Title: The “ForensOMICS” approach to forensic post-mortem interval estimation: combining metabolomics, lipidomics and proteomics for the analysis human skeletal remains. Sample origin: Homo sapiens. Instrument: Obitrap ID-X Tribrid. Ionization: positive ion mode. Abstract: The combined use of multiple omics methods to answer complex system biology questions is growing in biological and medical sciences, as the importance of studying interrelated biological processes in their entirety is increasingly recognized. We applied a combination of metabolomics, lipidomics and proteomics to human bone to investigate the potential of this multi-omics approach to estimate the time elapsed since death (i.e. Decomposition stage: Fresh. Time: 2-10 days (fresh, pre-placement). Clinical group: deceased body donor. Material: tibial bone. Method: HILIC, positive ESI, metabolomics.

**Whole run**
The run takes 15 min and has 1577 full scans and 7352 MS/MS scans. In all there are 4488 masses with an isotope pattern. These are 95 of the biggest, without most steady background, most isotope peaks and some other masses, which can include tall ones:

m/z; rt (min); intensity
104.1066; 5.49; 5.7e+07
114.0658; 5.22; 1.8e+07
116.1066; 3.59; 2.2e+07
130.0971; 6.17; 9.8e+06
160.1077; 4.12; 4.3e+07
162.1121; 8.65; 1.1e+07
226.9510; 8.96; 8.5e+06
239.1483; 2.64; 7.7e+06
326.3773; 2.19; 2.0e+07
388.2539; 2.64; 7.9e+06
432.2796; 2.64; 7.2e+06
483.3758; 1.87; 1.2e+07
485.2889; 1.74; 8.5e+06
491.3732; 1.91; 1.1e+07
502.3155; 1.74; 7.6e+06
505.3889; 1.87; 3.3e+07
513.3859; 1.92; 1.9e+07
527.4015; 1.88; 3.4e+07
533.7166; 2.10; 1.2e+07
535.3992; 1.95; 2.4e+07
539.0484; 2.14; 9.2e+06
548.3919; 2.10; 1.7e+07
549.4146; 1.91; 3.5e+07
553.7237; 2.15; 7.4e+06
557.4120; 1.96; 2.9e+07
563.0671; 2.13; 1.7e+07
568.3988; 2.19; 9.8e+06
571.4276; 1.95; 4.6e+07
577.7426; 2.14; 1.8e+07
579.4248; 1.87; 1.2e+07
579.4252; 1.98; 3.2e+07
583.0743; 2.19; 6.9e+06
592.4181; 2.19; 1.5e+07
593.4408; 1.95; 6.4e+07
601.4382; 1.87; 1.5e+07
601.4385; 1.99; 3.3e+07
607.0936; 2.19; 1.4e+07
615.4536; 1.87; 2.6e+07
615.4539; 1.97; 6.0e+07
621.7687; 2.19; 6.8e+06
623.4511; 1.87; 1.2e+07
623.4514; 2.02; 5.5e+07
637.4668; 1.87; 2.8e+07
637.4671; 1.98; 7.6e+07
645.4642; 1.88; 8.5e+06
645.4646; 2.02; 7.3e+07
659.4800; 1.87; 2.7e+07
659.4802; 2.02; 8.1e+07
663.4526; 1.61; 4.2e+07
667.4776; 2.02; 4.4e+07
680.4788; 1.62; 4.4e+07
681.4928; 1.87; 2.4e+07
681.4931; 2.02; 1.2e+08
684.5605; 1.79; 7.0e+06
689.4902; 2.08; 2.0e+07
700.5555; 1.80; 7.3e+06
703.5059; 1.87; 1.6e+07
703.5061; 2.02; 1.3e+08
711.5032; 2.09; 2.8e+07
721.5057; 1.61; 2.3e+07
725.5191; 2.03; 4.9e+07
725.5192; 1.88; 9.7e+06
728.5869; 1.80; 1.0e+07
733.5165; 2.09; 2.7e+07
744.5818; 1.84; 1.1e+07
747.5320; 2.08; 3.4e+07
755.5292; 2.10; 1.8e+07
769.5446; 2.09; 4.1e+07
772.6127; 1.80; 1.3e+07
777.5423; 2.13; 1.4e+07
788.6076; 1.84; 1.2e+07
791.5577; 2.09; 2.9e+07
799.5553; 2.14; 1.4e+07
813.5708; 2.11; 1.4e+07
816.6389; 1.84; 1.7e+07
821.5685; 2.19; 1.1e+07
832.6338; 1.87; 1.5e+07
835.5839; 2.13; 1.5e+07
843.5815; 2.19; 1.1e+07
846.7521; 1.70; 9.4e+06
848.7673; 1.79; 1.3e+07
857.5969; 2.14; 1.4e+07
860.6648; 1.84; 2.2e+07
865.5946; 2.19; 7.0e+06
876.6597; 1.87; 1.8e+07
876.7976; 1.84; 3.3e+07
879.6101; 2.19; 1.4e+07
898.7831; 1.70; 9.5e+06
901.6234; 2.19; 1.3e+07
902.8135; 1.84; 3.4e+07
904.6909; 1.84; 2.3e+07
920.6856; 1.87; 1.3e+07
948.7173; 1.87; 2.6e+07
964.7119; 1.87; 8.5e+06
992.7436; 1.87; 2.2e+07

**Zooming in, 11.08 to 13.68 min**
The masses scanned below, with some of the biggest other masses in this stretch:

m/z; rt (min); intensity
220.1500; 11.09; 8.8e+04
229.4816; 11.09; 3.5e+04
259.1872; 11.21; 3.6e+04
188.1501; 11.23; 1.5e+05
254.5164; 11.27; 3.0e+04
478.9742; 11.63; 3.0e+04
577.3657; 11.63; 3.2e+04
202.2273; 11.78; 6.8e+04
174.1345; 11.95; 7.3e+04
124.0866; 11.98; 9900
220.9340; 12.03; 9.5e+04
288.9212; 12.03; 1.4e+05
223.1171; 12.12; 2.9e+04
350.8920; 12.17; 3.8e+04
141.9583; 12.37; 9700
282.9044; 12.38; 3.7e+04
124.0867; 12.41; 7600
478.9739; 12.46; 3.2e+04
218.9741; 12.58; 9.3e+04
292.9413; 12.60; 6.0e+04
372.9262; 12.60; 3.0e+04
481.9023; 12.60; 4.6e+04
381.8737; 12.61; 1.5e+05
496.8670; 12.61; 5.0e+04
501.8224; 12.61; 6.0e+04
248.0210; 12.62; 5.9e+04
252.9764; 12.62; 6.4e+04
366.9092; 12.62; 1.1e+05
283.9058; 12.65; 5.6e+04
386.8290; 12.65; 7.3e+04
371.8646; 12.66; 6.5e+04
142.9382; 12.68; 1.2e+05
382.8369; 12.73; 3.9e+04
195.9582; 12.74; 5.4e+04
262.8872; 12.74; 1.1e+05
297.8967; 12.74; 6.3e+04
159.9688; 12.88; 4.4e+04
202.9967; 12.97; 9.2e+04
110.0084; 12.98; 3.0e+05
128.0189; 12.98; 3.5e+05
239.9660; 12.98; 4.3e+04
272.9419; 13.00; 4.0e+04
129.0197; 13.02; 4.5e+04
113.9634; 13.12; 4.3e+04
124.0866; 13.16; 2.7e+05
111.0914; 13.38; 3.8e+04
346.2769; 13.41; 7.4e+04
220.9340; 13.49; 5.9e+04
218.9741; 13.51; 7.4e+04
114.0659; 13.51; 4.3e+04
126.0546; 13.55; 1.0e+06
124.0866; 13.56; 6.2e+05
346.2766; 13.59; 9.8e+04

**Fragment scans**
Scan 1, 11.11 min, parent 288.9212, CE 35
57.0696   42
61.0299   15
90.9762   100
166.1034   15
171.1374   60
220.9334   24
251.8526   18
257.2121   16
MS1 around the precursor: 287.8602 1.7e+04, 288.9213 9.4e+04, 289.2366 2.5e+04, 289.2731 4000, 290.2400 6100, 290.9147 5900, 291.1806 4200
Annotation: Unassigned.

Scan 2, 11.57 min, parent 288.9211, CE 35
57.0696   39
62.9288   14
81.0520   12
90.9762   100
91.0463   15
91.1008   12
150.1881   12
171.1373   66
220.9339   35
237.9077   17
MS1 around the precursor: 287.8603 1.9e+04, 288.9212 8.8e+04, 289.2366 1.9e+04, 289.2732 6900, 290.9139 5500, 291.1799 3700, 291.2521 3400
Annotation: Unassigned.

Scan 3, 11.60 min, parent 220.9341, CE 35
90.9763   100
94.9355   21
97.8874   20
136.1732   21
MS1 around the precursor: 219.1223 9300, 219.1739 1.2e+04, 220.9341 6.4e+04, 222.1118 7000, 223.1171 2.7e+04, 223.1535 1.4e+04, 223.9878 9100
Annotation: Reads as inorganic or metal-containing ion. Confidence 0.65.

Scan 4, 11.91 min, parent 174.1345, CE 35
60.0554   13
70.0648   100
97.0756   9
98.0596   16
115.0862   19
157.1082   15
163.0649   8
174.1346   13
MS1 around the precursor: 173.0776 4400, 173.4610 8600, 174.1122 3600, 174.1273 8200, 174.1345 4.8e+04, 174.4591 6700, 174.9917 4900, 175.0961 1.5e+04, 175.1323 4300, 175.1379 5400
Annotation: C6H16N5O+; most likely C6H15N5O as [M+H]+. No structure assigned. Confidence 0.99.
Chance of each structure for C6H15N5O [M+H]+:
- 2-amino-5-carbamimidamidopentanimidic acid, N=C(N)NCCCC(N)C(N)=O: 44%
- none of these: 56%
Peaks:
- m/z 70.0648 C4H8N+
- m/z 97.0756 C5H9N2+ (CH7N3O lost)
- m/z 115.0862 C5H11N2O+ (CH5N3 lost)
- m/z 157.1082 C6H13N4O+ (NH3 lost)
- m/z 174.1346 precursor

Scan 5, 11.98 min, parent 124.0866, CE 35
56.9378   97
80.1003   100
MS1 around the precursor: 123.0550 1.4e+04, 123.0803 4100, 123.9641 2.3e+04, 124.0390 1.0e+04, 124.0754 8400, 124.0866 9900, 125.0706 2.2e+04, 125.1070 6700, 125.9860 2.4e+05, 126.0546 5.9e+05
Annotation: Best ion formula, uncertain: C6H10N3+. This scan alone may not settle the call. The spectrum may be mixed.

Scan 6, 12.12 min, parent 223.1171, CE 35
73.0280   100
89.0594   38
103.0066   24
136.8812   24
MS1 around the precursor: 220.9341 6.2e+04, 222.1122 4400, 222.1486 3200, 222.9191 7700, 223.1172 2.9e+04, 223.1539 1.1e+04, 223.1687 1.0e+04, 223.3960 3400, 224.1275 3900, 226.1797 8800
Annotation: Ion formula C9H19O6+; adduct and structure open. Confidence 0.96.
Peaks:
- m/z 73.0280 C3H5O2+
- m/z 89.0594 C4H9O2+

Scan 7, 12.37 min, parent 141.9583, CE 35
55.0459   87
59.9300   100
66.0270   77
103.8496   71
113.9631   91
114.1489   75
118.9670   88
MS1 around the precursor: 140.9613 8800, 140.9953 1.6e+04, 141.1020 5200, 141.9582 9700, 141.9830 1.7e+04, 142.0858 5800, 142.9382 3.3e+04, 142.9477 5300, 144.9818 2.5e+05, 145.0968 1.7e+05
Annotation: Reads as inorganic or metal-containing ion. This scan alone may not settle the call. Confidence 0.78. The spectrum may be mixed.

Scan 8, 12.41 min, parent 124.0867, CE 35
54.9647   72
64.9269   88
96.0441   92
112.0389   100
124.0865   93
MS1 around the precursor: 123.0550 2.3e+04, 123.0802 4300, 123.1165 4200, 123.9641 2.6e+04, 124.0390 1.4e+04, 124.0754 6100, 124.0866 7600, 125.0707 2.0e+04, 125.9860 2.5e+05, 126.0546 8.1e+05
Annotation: Best ion formula, uncertain: C6H10N3+. The spectrum may be mixed.

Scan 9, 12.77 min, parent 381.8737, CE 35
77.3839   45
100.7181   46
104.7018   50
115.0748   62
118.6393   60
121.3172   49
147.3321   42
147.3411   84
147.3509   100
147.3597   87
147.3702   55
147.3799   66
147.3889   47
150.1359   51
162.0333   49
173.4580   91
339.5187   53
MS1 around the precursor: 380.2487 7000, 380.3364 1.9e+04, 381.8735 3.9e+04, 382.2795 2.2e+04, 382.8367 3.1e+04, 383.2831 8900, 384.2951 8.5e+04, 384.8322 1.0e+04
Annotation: Reads as inorganic or metal-containing ion. This scan alone may not settle the call. Confidence 0.78.

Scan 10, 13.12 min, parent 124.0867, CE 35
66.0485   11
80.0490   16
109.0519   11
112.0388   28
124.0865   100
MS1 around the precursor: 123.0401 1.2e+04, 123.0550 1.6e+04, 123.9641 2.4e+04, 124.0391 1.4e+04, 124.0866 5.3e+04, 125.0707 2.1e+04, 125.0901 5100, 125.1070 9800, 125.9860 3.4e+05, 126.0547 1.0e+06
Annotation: Best ion formula, uncertain: C6H10N3+. This scan alone may not settle the call.

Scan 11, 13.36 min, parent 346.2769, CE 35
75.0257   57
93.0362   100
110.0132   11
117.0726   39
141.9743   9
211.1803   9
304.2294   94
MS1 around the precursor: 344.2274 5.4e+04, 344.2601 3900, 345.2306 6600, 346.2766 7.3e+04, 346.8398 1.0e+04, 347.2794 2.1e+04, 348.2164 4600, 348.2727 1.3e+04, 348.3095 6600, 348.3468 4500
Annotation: Formula only (level 4): C19H39NO2S, [M+H]+.
Peaks:
- m/z 75.0257 C3H7S+
- m/z 93.0362 C3H9OS+
- m/z 117.0726 C6H13S+
- m/z 304.2294 C16H34NO2S+ (C3H6 lost)

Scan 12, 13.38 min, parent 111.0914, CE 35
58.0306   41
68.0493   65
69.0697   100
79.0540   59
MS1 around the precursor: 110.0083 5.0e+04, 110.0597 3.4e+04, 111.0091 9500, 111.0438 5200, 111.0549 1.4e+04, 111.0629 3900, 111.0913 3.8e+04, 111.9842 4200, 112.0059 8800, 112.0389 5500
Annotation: Ion formula C6H11N2+; adduct and structure open. Confidence 0.99.
Peaks:
- m/z 68.0493 C4H6N+ (C2H5N lost)
- m/z 69.0697 C5H9+ (CH2N2 lost)

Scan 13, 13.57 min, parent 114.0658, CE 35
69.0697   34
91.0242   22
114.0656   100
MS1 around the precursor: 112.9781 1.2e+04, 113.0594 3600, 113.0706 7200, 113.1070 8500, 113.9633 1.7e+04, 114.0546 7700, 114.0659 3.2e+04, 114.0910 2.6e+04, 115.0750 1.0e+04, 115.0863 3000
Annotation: Best ion formula, uncertain: C4H8N3O+. This scan alone may not settle the call. The spectrum may be mixed.

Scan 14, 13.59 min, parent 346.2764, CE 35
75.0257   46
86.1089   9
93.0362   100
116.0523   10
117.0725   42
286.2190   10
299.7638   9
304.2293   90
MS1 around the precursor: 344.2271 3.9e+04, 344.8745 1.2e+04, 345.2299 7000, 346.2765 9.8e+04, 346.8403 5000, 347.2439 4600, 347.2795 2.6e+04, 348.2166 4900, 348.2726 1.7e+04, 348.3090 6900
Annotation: Ranked ion formulas (unconfirmed): C19H40NO2S+, score 0.78. If right, neutral C19H39NO2S, [M+H]+. If C19H40NO2S+: fragment formulas: 304.2293 C16H34NO2S+, 286.2190 C16H32NOS+, 117.0725 C6H13S+, 116.0523 C5H10NS+, 93.0362 C3H9OS+, 75.0257 C3H7S+. Mass differences fit C3H6 to 304.2293.

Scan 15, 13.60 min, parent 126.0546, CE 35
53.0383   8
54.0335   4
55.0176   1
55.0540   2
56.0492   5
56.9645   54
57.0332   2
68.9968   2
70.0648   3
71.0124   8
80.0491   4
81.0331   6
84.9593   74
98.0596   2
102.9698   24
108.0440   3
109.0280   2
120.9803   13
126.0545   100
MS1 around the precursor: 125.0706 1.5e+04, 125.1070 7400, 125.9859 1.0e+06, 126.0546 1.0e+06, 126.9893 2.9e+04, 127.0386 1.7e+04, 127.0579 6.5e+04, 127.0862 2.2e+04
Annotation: Ion formula C6H8NO2+; adduct and structure open. Much of the strong signal is not assigned to this ion. The spectrum may be mixed.

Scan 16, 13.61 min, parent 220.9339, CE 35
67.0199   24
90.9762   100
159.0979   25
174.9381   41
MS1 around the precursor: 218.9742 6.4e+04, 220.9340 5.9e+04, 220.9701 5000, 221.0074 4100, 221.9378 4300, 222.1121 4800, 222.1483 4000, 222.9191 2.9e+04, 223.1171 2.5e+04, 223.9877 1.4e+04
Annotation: Reads as inorganic or metal-containing ion. Confidence 0.65.

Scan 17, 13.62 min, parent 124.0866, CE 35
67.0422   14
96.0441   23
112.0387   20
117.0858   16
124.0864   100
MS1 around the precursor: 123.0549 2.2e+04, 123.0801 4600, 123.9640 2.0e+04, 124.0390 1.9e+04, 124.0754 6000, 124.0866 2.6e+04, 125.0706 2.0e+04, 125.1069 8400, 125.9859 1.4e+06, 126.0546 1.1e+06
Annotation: Ion formula C6H10N3+; adduct and structure open. This scan alone may not settle the call. The spectrum may be mixed.

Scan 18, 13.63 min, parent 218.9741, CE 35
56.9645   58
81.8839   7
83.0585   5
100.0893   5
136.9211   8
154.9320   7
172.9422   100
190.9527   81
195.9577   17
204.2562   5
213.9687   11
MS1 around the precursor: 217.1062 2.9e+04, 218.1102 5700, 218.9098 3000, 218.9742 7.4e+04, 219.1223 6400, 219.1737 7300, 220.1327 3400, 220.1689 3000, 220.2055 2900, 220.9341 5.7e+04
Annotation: Reads as inorganic or metal-containing ion. Confidence 0.80.

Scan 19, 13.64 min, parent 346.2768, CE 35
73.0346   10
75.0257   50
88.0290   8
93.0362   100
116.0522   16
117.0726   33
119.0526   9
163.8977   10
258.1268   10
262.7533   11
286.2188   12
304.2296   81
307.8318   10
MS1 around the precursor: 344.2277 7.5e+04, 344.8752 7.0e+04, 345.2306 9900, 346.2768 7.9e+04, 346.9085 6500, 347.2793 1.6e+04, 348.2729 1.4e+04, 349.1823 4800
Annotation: Ranked ion formulas (unconfirmed): C19H40NO2S+, score 0.68. If right, neutral C19H39NO2S, [M+H]+. If C19H40NO2S+: fragment formulas: 304.2296 C16H34NO2S+, 286.2188 C16H32NOS+, 119.0526 C5H11OS+, 117.0726 C6H13S+, 116.0522 C5H10NS+, 93.0362 C3H9OS+, 75.0257 C3H7S+. Mass differences fit C3H6 to 304.2296.

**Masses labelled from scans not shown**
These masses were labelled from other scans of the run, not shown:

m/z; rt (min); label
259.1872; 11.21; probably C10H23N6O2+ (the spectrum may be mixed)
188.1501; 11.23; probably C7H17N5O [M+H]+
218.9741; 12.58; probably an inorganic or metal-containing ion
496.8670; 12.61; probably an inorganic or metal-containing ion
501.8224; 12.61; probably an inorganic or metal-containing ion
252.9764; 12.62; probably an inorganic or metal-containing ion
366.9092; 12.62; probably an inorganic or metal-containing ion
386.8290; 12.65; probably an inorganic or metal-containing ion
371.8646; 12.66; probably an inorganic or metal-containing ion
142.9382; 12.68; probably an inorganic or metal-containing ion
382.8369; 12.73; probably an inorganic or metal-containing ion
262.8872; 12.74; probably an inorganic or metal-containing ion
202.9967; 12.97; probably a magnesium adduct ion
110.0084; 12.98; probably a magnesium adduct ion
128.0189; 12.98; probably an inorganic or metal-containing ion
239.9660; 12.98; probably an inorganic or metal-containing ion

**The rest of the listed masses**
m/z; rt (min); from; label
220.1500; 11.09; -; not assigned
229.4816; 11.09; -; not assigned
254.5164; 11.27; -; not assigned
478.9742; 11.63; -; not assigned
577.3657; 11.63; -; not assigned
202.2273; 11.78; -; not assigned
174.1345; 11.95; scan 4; probably C6H15N5O [M+H]+
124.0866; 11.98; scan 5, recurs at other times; tentatively C6H10N3+ (the spectrum may be mixed) (perhaps background, or a peak's tail)
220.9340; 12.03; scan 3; probably an inorganic or metal-containing ion
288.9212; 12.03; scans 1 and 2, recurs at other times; not assigned (perhaps background, or a peak's tail)
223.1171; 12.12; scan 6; C9H19O6+
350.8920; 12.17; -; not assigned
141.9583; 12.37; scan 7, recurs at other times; probably an inorganic or metal-containing ion (perhaps background, or a peak's tail)
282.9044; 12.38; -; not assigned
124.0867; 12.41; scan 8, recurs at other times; tentatively C6H10N3+ (the spectrum may be mixed) (perhaps background, or a peak's tail)
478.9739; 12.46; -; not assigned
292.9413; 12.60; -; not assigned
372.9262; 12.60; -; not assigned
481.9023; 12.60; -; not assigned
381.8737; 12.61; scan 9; probably an inorganic or metal-containing ion
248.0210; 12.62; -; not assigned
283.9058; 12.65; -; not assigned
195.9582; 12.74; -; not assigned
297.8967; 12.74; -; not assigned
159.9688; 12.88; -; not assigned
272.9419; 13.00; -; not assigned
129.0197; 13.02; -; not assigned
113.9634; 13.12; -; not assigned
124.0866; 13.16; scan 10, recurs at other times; tentatively C6H10N3+ (perhaps background, or a peak's tail)
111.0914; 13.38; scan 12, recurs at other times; C6H11N2+ (perhaps background, or a peak's tail)
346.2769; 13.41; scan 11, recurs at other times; probably C19H39NO2S [M+H]+ (perhaps background, or a peak's tail)
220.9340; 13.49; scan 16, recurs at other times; probably an inorganic or metal-containing ion (perhaps background, or a peak's tail)
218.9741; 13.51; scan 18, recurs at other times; probably an inorganic or metal-containing ion (perhaps background, or a peak's tail)
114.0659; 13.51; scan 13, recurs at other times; tentatively C4H8N3O+ (the spectrum may be mixed) (perhaps background, or a peak's tail)
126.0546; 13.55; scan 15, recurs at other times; probably C6H8NO2+ (the spectrum may be mixed) (perhaps background, or a peak's tail)
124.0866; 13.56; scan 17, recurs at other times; probably C6H10N3+ (the spectrum may be mixed) (perhaps background, or a peak's tail)
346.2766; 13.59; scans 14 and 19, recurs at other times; not assigned (perhaps background, or a peak's tail)